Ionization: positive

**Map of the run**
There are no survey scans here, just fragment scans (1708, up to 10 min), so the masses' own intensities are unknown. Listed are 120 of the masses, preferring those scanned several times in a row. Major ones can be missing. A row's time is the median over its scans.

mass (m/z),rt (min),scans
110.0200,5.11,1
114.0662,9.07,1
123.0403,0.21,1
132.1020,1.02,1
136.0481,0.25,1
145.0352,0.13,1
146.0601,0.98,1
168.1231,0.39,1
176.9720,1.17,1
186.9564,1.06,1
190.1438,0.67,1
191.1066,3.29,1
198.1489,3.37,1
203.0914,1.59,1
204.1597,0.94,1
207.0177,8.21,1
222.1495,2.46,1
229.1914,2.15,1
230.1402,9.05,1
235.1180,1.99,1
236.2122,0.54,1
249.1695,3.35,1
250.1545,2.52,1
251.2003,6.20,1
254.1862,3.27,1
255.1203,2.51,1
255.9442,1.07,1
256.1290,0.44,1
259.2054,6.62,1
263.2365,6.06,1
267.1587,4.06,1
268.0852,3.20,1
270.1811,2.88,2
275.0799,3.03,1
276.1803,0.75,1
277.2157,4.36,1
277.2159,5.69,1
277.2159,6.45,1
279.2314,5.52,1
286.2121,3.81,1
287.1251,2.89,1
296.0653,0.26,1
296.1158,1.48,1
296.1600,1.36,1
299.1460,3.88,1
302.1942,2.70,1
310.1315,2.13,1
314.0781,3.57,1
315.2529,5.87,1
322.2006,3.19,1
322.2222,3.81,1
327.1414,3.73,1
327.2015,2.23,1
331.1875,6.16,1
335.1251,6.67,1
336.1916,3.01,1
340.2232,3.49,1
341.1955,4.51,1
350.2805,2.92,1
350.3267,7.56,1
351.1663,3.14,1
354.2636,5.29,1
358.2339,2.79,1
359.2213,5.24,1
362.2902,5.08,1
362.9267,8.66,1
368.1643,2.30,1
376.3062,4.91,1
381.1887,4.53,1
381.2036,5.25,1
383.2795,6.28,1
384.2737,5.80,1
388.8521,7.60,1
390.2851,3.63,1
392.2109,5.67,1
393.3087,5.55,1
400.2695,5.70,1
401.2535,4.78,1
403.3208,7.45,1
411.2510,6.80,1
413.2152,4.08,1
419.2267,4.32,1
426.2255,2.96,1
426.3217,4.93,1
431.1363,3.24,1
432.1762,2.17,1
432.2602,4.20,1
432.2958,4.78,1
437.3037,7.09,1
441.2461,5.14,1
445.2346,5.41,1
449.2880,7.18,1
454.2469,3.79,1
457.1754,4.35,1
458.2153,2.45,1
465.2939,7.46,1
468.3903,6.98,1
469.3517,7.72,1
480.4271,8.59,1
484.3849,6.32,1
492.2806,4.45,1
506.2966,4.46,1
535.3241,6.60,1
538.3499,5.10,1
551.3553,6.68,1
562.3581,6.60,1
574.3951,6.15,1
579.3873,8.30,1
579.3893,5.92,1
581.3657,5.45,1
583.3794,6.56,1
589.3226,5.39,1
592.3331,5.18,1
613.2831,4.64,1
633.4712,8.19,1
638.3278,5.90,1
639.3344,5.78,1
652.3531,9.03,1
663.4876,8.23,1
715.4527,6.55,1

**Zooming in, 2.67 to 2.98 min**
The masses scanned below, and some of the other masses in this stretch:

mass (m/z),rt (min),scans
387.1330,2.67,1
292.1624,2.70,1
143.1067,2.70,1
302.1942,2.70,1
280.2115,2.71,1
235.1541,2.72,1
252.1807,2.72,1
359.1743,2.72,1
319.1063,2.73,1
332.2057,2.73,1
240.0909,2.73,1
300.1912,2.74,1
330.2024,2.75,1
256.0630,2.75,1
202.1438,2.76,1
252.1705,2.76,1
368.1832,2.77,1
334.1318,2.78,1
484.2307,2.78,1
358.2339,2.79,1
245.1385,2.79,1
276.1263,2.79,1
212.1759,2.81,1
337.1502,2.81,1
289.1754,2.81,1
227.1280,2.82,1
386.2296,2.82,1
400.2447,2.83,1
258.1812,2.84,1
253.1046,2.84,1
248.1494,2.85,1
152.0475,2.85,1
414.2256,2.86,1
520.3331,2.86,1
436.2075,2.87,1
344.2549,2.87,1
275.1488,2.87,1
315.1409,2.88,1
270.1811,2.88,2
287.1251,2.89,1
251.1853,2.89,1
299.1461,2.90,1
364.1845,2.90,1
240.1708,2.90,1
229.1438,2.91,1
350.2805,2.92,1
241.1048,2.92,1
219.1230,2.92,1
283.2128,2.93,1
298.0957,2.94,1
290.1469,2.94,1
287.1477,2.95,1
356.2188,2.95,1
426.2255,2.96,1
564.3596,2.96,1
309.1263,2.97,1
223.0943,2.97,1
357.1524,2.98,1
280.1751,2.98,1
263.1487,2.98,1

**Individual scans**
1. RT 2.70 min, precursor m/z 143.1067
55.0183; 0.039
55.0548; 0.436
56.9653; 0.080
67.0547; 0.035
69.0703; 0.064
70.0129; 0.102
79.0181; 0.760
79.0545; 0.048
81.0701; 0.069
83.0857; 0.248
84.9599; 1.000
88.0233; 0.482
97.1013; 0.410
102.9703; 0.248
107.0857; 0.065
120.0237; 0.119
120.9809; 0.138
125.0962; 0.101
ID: The ion is C8H15O2+. May be an in-source fragment. Much of the strong signal is not assigned to this ion.

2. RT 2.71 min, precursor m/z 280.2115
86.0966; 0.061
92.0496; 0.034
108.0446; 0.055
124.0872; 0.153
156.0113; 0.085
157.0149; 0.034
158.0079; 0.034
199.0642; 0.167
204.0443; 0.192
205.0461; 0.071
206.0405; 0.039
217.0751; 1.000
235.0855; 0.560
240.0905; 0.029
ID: Low-mass fragments fit 86.0966 C5H12N+.

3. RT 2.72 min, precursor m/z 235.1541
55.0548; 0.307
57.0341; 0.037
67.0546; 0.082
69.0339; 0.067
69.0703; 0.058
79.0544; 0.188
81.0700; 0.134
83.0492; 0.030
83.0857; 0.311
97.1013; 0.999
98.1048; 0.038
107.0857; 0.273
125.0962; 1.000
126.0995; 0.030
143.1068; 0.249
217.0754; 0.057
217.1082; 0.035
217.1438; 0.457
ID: Tentatively the lipid MG 8:0;O (C11H22O5, [M+H]+). Confidence 0.77.
Fragment ions:
- 217.1438 = C11H21O4+
- 143.1068 = C8H15O2+
- 125.0962 = C8H13O+
- 107.0857 = C8H11+
- 97.1013 = C7H13+
- 83.0857 = C6H11+
- 81.0700 = C6H9+
- 79.0544 = C6H7+
- 69.0703 = C5H9+
- 69.0339 = C4H5O+
- 67.0546 = C5H7+
- 55.0548 = C4H7+

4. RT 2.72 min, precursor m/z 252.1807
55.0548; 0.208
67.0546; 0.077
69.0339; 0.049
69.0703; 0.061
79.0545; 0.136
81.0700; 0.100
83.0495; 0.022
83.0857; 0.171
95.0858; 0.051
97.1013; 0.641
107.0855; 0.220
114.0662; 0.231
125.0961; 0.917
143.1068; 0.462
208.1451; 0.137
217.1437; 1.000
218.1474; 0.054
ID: Appears at about the same time as scan 3, and the two masses fit one molecule, C11H22O5, as [M+H]+ there and [M+NH4]+ here. Without that clue: Ranked ion formulas (unconfirmed): C11H26NO5+ 0.73. If C11H26NO5+: fragment formulas: 217.1437 C11H21O4+, 143.1068 C8H15O2+, 125.0961 C8H13O+, 107.0855 C8H11+, 97.1013 C7H13+, 95.0858 C7H11+, 83.0857 C6H11+, 81.0700 C6H9+, 79.0545 C6H7+, 69.0703 C5H9+, 69.0339 C4H5O+, 67.0546 C5H7+, 55.0548 C4H7+. Mass differences fit H2O + NH3 to 217.1437.

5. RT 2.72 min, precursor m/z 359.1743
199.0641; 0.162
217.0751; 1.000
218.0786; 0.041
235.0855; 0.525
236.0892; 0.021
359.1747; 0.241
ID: Reads as metal adduct ion. Confidence 0.77.

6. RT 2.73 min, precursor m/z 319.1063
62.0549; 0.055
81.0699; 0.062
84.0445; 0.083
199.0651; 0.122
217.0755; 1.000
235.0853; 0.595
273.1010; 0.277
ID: Ranked ion formulas (unconfirmed): C11H19N4O5S+ 0.23. Mass differences fit CH2O2 to 273.1010. Low-mass fragments fit 84.0445 C4H6NO+, 81.0699 C6H9+.

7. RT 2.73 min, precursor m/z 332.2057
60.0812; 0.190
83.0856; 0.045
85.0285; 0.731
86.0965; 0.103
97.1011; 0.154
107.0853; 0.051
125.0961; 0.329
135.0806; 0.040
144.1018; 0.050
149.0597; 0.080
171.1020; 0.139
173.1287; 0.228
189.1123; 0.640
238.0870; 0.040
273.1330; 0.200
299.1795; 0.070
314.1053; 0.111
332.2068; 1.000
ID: acylcarnitine; CAR 9:1;O2; C16H29NO6; [M+H]+.
Fragment ions:
- 332.2068 = precursor
- 273.1330 = C13H21O6+
- 189.1123 = C9H17O4+
- 171.1020 = C9H15O3+
- 149.0597 = C9H9O2+
- 144.1018 = C7H14NO2+
- 135.0806 = C9H11O+
- 125.0961 = C8H13O+
- 107.0853 = C8H11+
- 97.1011 = C7H13+
- 86.0965 = C5H12N+
- 85.0285 = C4H5O2+
- 83.0856 = C6H11+
- 60.0812 = C3H10N+

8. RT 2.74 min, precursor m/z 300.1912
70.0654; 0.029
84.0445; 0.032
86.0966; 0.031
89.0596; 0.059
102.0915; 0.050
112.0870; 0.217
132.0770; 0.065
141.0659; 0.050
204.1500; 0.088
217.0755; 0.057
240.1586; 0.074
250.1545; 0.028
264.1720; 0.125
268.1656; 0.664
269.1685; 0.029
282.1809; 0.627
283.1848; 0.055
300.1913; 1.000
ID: Best ion formula, uncertain: C14H26N3O4+. Confidence 0.67.
Fragment ions:
- 300.1913 = precursor
- 282.1809 = C14H24N3O3+
- 268.1656 = C13H22N3O3+
- 264.1720 = C14H22N3O2+
- 250.1545 = C13H20N3O2+
- 240.1586 = C13H22NO3+
- 204.1500 = C12H18N3+
- 141.0659 = C6H9N2O2+
- 132.0770 = C4H10N3O2+
- 112.0870 = C5H10N3+
- 102.0915 = C5H12NO+
- 86.0966 = C5H12N+
- 84.0445 = C4H6NO+
- 70.0654 = C4H8N+

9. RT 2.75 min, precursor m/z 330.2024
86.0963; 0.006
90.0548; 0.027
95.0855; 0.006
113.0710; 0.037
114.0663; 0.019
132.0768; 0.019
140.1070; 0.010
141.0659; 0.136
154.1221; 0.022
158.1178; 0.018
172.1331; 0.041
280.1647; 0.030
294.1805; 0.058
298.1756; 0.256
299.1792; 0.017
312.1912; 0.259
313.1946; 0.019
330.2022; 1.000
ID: Likely formula C15H27N3O5 ([M+H]+, ion C15H28N3O5+). Confidence 0.82.
Fragment ions:
- 330.2022 = precursor
- 312.1912 = C15H26N3O4+
- 298.1756 = C14H24N3O4+
- 294.1805 = C15H24N3O3+
- 280.1647 = C14H22N3O3+
- 172.1331 = C9H18NO2+
- 158.1178 = C8H16NO2+
- 154.1221 = C9H16NO+
- 141.0659 = C6H9N2O2+
- 132.0768 = C4H10N3O2+
- 114.0663 = C4H8N3O+
- 113.0710 = C5H9N2O+
- 90.0548 = C3H8NO2+

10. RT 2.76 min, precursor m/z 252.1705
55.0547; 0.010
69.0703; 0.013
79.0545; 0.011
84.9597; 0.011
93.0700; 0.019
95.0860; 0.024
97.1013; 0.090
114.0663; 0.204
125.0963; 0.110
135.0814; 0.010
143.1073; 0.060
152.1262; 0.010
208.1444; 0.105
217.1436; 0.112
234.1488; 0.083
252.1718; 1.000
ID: Best ion formula, uncertain: C13H22N3O2+. This ion alone may not settle the call. Confidence 0.74.
Fragment ions:
- 252.1718 = precursor
- 208.1444 = C11H18N3O+
- 143.1073 = C8H15O2+
- 135.0814 = C9H11O+
- 125.0963 = C8H13O+
- 114.0663 = C4H8N3O+
- 97.1013 = C7H13+
- 95.0860 = C7H11+
- 93.0700 = C7H9+
- 79.0545 = C6H7+
- 69.0703 = C5H9+
- 55.0547 = C4H7+

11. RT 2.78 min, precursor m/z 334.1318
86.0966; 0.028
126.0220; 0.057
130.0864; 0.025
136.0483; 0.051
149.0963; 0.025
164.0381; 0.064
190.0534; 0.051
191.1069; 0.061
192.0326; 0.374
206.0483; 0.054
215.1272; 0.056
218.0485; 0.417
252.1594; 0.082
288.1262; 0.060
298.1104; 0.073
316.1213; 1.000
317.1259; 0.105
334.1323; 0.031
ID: Ranked ion formulas (unconfirmed): C14H24NO6S+ 0.85. If right, neutral C14H23NO6S, [M+H]+. If C14H24NO6S+: fragment formulas: 316.1213 C14H22NO5S+, 298.1104 C14H20NO4S+, 288.1262 C13H22NO4S+, 252.1594 C14H22NO3+, 218.0485 C8H12NO4S+, 215.1272 C11H19O4+, 206.0483 C7H12NO4S+, 192.0326 C6H10NO4S+, 191.1069 C12H15O2+, 190.0534 C7H12NO3S+, 164.0381 C5H10NO3S+, 126.0220 C2H8NO3S+. Mass differences fit H2O to 316.1213.

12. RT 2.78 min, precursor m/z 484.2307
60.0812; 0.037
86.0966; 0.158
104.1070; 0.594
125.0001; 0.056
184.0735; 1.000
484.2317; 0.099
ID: Likely formula C20H38NO10P ([M+H]+, ion C20H39NO10P+). Confidence 0.97. Likely class: Glycerophospholipids.
Ranked candidates for C20H38NO10P [M+H]+:
- 0.04 CCCCCC(=O)OCC(COP(=O)([O-])OCC[N+](C)(C)C)OC(=O)CCCCC(=O)O (in silico)
- 0.04 CCCCCCC(=O)OCC(COP(=O)([O-])OCC[N+](C)(C)C)OC(=O)CCCC(=O)O (in silico)
- 0.03 CCCCCC(=O)OC(COC(=O)CCCCC(=O)O)COP(=O)([O-])OCC[N+](C)(C)C (in silico)
- 0.89 not listed
Fragment ions:
- 484.2317 = precursor
- 184.0735 = C5H15NO4P+
- 125.0001 = C2H6O4P+
- 104.1070 = C5H14NO+
- 86.0966 = C5H12N+

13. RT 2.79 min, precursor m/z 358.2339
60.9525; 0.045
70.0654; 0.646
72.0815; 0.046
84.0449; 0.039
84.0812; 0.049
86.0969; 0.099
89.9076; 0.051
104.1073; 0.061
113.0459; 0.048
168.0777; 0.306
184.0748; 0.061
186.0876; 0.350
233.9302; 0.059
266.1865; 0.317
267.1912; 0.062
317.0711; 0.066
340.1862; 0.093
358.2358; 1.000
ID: Ranked ion formulas (unconfirmed): C17H32N3O5+ 0.61. If right, neutral C17H31N3O5, [M+H]+. If C17H32N3O5+: assigned product ions: 266.1865 C14H24N3O2+, 186.0876 C7H12N3O3+, 168.0777 C7H10N3O2+, 104.1073 C5H14NO+, 86.0969 C5H12N+, 84.0812 C5H10N+, 84.0449 C4H6NO+, 72.0815 C4H10N+, 70.0654 C4H8N+.

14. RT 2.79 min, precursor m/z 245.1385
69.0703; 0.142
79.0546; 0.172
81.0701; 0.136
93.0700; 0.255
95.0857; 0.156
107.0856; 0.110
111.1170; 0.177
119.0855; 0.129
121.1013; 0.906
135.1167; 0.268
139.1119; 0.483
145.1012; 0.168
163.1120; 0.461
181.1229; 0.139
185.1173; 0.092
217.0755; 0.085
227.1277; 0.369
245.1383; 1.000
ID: Likely formula C12H20O5 ([M+H]+, ion C12H21O5+). Confidence 0.93.
Ranked candidates for C12H20O5 [M+H]+:
- 0.05 Pandangolide 1a, CC1CCCCCC(O)C(=O)C(O)CC(=O)O1
- 0.05 6-[5-(carboxymethyl)oxolan-2-yl]hexanoic acid, O=C(O)CCCCCC1CCC(CC(=O)O)O1
- 0.03 O=C(O)CCCCCCCC1OC(=O)CC1O
- 0.87 not listed
Fragment ions:
- 245.1383 = precursor
- 227.1277 = C12H19O4+
- 185.1173 = C10H17O3+
- 181.1229 = C11H17O2+
- 163.1120 = C11H15O+
- 145.1012 = C11H13+
- 139.1119 = C9H15O+
- 135.1167 = C10H15+
- 121.1013 = C9H13+
- 119.0855 = C9H11+
- 111.1170 = C8H15+
- 107.0856 = C8H11+
- 95.0857 = C7H11+
- 93.0700 = C7H9+
- 81.0701 = C6H9+
- 79.0546 = C6H7+
- 69.0703 = C5H9+

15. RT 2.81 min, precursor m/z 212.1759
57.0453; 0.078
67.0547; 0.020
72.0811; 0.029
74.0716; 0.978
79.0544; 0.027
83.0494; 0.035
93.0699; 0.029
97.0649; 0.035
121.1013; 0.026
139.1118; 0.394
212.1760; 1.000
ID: Likely formula C11H21N3O ([M+H]+, ion C11H22N3O+). Confidence 0.84.
Fragment ions:
- 212.1760 = precursor
- 139.1118 = C9H15O+
- 57.0453 = C2H5N2+

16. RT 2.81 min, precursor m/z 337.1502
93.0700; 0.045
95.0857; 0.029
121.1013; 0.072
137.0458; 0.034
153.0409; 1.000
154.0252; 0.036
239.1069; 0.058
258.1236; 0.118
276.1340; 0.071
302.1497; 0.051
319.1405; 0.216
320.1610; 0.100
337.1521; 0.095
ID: Ranked ion formulas (unconfirmed): C15H21N4O5+ 0.67. If right, neutral C15H20N4O5, [M+H]+. If C15H21N4O5+: fragment formulas: 319.1405 C15H19N4O4+, 276.1340 C14H18N3O3+, 258.1236 C14H16N3O2+, 153.0409 C5H5N4O2+, 121.1013 C9H13+, 93.0700 C7H9+. Mass differences fit H2O to 319.1405.

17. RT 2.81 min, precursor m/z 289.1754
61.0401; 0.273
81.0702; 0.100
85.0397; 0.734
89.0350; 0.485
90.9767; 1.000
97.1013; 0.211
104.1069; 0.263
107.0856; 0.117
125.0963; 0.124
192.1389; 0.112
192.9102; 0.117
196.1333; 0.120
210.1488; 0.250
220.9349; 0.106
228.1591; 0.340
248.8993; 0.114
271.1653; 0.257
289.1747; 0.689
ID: The ion is C13H25N2O5+. This ion alone may not settle the call. Confidence 0.94.
Fragment ions:
- 289.1747 = precursor
- 271.1653 = C13H23N2O4+
- 228.1591 = C12H22NO3+
- 210.1488 = C12H20NO2+
- 196.1333 = C11H18NO2+
- 192.1389 = C12H18NO+
- 125.0963 = C8H13O+
- 107.0856 = C8H11+
- 104.1069 = C5H14NO+
- 97.1013 = C7H13+
- 89.0350 = C2H5N2O2+
- 85.0397 = C3H5N2O+
- 81.0702 = C6H9+

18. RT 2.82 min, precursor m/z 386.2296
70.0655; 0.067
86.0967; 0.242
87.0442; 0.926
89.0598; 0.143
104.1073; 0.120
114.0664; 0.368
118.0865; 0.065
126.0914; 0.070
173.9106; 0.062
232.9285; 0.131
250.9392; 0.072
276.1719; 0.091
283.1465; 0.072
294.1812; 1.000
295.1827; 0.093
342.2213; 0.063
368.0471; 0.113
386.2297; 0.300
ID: Low-mass fragments fit 118.0865 C5H12NO2+, 104.1073 C5H14NO+, 89.0598 C4H9O2+, 87.0442 C4H7O2+, 86.0967 C5H12N+, 70.0655 C4H8N+. Often a marker: 86.0967 (leucine or isoleucine immonium); isomers are possible.

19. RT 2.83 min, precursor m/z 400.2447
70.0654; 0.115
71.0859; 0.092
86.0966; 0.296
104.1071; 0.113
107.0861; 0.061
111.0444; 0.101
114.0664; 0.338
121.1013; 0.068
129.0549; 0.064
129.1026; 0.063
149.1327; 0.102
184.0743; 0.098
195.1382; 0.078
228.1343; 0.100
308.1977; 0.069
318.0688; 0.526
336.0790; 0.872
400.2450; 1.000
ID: Low-mass fragments fit 149.1327 C11H17+, 129.1026 C6H13N2O+, 129.0549 C6H9O3+, 121.1013 C9H13+, 111.0444 C6H7O2+, 107.0861 C8H11+, 104.1071 C5H14NO+, 86.0966 C5H12N+, 71.0859 C5H11+, 70.0654 C4H8N+.

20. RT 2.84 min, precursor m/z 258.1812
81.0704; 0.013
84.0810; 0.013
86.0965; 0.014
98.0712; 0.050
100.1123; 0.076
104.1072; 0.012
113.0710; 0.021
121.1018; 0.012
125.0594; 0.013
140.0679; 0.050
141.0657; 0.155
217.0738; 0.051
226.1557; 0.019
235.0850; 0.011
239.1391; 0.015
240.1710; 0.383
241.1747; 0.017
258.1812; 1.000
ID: Likely formula C12H23N3O3 ([M+H]+, ion C12H24N3O3+). Confidence 0.76.
Fragment ions:
- 258.1812 = precursor
- 240.1710 = C12H22N3O2+
- 226.1557 = C11H20N3O2+
- 141.0657 = C6H9N2O2+
- 113.0710 = C5H9N2O+
- 100.1123 = C6H14N+
- 98.0712 = C4H8N3+

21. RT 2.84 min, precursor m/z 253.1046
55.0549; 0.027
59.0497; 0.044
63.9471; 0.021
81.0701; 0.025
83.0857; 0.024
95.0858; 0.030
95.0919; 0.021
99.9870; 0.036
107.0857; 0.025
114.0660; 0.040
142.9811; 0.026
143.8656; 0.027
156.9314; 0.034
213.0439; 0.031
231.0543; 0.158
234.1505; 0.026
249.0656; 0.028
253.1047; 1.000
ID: The ion is C11H18NaO5+. This ion alone may not settle the call.

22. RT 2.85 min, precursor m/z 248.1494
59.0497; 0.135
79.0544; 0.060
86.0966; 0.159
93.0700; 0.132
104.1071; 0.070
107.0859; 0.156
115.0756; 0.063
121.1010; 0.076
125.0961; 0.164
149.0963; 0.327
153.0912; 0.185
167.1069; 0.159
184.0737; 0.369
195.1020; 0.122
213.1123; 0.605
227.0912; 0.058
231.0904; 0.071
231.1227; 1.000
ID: Mass differences fit NH3 to 231.1227, H2O + NH3 to 213.1123, C6H10O5 to 86.0966. Low-mass fragments fit 115.0756 C6H11O2+, 104.1071 C5H14NO+, 86.0966 C5H12N+, 59.0497 C3H7O+.

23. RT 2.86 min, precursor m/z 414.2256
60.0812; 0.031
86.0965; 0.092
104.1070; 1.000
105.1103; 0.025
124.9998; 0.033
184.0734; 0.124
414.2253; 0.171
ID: Tentatively the lipid LPC 9:0;O (C17H36NO8P, [M+H]+). Confidence 0.82.
Fragment ions:
- 414.2253 = precursor
- 184.0734 = C5H15NO4P+
- 104.1070 = C5H14NO+
- 86.0965 = C5H12N+

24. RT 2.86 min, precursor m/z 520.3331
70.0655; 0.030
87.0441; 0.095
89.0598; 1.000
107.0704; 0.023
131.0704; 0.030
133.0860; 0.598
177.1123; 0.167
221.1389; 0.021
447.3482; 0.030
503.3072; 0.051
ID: undecaethylene glycol, C22H46O12, [M+NH4]+, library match (level 2). SMILES OCCOCCOCCOCCOCCOCCOCCOCCOCCOCCOCCO. Class: Organic oxygen compounds / Organooxygen compounds.
Fragment ions:
- 503.3072 = C22H47O12+
- 221.1389 = C10H21O5+ from *CCOCCOCCOCCOCCO
- 177.1123 = C8H17O4+ from *CCOCCOCCOCCO
- 133.0860 = C6H13O3+ from *CCOCCOCCO
- 131.0704 = C6H11O3+
- 89.0598 = C4H9O2+ from *CCOCCO
- 87.0441 = C4H7O2+

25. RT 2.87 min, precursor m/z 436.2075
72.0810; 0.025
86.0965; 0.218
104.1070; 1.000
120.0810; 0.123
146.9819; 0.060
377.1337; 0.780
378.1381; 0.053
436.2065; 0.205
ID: Appears at about the same time as scan 23, and together they fit one molecule, C17H36NO8P, as [M+H]+ there and [M+Na]+ here. Tentatively the lipid LPC 9:0;O (C17H36NO8P, [M+Na]+). Confidence 0.88.
Fragment ions:
- 436.2065 = precursor
- 377.1337 = C14H27NaO8P+
- 146.9819 = C2H5NaO4P+
- 120.0810 = C8H10N+
- 104.1070 = C5H14NO+
- 86.0965 = C5H12N+

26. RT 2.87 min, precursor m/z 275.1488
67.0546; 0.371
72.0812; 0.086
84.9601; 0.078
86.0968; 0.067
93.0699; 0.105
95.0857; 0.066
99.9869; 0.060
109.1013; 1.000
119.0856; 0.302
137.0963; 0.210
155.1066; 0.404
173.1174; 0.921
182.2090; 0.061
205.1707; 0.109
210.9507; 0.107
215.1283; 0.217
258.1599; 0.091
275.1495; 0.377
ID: Best ion formula, uncertain: C13H23O6+. Confidence 0.88.
Fragment ions:
- 275.1495 = precursor
- 215.1283 = C11H19O4+
- 173.1174 = C9H17O3+
- 155.1066 = C9H15O2+
- 137.0963 = C9H13O+
- 119.0856 = C9H11+
- 109.1013 = C8H13+
- 95.0857 = C7H11+
- 93.0699 = C7H9+
- 67.0546 = C5H7+

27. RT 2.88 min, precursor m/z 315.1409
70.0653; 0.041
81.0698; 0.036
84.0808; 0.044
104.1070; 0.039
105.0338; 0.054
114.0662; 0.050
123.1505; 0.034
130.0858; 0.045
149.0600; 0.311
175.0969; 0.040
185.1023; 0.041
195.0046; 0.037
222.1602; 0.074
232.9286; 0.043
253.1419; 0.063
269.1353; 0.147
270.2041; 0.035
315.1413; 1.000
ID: Ranked ion formulas (unconfirmed): C11H19N6O5+ 0.54. If right, neutral C11H18N6O5, [M+H]+. If C11H19N6O5+: assigned product ions: 269.1353 C10H17N6O3+, 253.1419 C10H17N6O2+, 130.0858 C6H12NO2+, 114.0662 C4H8N3O+, 105.0338 C7H5O+, 104.1070 C5H14NO+, 84.0808 C5H10N+, 81.0698 C6H9+, 70.0653 C4H8N+. Mass differences fit CH2O2 to 269.1353.

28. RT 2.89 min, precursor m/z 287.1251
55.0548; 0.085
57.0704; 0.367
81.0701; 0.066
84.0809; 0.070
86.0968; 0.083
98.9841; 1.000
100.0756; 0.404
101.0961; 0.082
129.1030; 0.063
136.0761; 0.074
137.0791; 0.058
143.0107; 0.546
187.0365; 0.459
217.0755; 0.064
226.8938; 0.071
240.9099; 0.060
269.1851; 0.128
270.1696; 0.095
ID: Best ion formula, uncertain: C10H24O7P+. Confidence 0.56.
Ranked candidates for C10H23O7P [M+H]+:
- 0.14 butyl 2-[2-(2-hydroxyethoxy)ethoxy]ethyl hydrogen phosphate, CCCCOP(=O)(O)OCCOCCOCCO
- 0.86 not listed
Fragment ions:
- 187.0365 = C4H12O6P+
- 143.0107 = C2H8O5P+
- 101.0961 = C6H13O+
- 98.9841 = H4O4P+
- 81.0701 = C6H9+
- 57.0704 = C4H9+
- 55.0548 = C4H7+

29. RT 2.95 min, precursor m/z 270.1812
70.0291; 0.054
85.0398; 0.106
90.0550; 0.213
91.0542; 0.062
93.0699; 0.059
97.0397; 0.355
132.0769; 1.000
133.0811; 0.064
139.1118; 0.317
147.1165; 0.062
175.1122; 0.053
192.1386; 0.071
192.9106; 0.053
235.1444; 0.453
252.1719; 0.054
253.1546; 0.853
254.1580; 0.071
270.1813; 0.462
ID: Best ion formula, uncertain: C13H24N3O3+. Confidence 0.76.
Fragment ions:
- 270.1813 = precursor
- 253.1546 = C13H21N2O3+
- 252.1719 = C13H22N3O2+
- 235.1444 = C13H19N2O2+
- 192.1386 = C12H18NO+
- 175.1122 = C12H15O+
- 147.1165 = C11H15+
- 139.1118 = C9H15O+
- 132.0769 = C4H10N3O2+
- 97.0397 = C4H5N2O+
- 93.0699 = C7H9+
- 91.0542 = C7H7+
- 90.0550 = C3H8NO2+
- 85.0398 = C3H5N2O+
- 70.0291 = C3H4NO+

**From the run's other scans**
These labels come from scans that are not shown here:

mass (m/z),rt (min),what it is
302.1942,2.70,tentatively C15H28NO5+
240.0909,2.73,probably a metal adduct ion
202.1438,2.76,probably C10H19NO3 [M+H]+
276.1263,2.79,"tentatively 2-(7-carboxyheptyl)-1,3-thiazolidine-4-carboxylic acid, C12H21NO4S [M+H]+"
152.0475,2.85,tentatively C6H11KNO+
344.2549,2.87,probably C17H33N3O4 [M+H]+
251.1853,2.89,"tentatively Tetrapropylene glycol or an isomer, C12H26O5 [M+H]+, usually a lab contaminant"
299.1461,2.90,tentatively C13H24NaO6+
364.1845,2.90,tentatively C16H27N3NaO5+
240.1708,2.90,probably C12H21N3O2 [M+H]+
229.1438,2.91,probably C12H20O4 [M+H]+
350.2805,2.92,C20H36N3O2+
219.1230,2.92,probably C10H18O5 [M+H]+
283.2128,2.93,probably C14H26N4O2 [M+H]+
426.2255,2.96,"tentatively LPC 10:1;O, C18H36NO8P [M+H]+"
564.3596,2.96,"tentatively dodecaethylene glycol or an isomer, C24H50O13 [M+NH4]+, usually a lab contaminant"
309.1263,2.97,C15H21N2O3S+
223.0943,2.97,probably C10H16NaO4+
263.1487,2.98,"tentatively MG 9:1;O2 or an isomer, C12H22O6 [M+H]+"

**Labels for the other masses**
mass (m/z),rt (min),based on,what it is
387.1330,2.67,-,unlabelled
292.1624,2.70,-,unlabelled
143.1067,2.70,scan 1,probably C8H15O2+ (the spectrum may be mixed)
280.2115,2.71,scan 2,unlabelled
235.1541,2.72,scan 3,"tentatively MG 8:0;O, C11H22O5 [M+H]+"
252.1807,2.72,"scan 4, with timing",probably [M+NH4]+ of the molecule that gives 235.1541 (tentatively MG 8:0;O)
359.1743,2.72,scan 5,probably a metal adduct ion
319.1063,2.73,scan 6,unlabelled
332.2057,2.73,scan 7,"CAR 9:1;O2, C16H29NO6 [M+H]+"
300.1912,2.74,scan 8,tentatively C14H26N3O4+
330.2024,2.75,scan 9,probably C15H27N3O5 [M+H]+
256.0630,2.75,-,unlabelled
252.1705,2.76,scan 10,tentatively C13H22N3O2+
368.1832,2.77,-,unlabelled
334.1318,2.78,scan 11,unlabelled
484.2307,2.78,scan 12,probably C20H38NO10P [M+H]+
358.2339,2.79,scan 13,unlabelled
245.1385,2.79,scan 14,probably C12H20O5 [M+H]+
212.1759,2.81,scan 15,probably C11H21N3O [M+H]+
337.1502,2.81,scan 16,unlabelled
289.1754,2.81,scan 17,probably C13H25N2O5+
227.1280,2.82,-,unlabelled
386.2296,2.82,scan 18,unlabelled
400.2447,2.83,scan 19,unlabelled
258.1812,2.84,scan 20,probably C12H23N3O3 [M+H]+
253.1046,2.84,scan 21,probably C11H18NaO5+
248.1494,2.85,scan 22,unlabelled
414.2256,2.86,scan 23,"tentatively LPC 9:0;O, C17H36NO8P [M+H]+"
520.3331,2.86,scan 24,"putatively undecaethylene glycol, C22H46O12 [M+NH4]+, usually a lab contaminant"
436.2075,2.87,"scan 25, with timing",probably [M+Na]+ of the molecule that gives 414.2256 (tentatively LPC 9:0;O)
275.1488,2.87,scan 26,tentatively C13H23O6+
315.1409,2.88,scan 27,unlabelled
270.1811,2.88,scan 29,tentatively C13H24N3O3+
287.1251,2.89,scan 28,tentatively C10H24O7P+
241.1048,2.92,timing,probably [M+Na]+ of the molecule that gives 219.1230 (C10H18O5)
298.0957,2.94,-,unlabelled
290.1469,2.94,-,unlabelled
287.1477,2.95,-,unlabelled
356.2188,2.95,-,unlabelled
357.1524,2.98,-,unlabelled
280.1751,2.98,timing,probably [M+NH4]+ of the molecule that gives 263.1487 (tentatively MG 9:1;O2 or an isomer)

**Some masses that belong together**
- At 2.72 min, 2 masses probably come from one molecule, tentatively MG 8:0;O (C11H22O5): 235.1541 [M+H]+ and 252.1807 [M+NH4]+.
- At 2.86 min, 2 masses probably come from one molecule, tentatively LPC 9:0;O (C17H36NO8P): 414.2256 [M+H]+ and 436.2075 [M+Na]+.
- At 2.92 min, 2 masses probably come from one molecule, C10H18O5: 219.1230 [M+H]+ and 241.1048 [M+Na]+.
- At 2.98 min, 2 masses probably come from one molecule, tentatively MG 9:1;O2 or an isomer (C12H22O6): 263.1487 [M+H]+ and 280.1751 [M+NH4]+.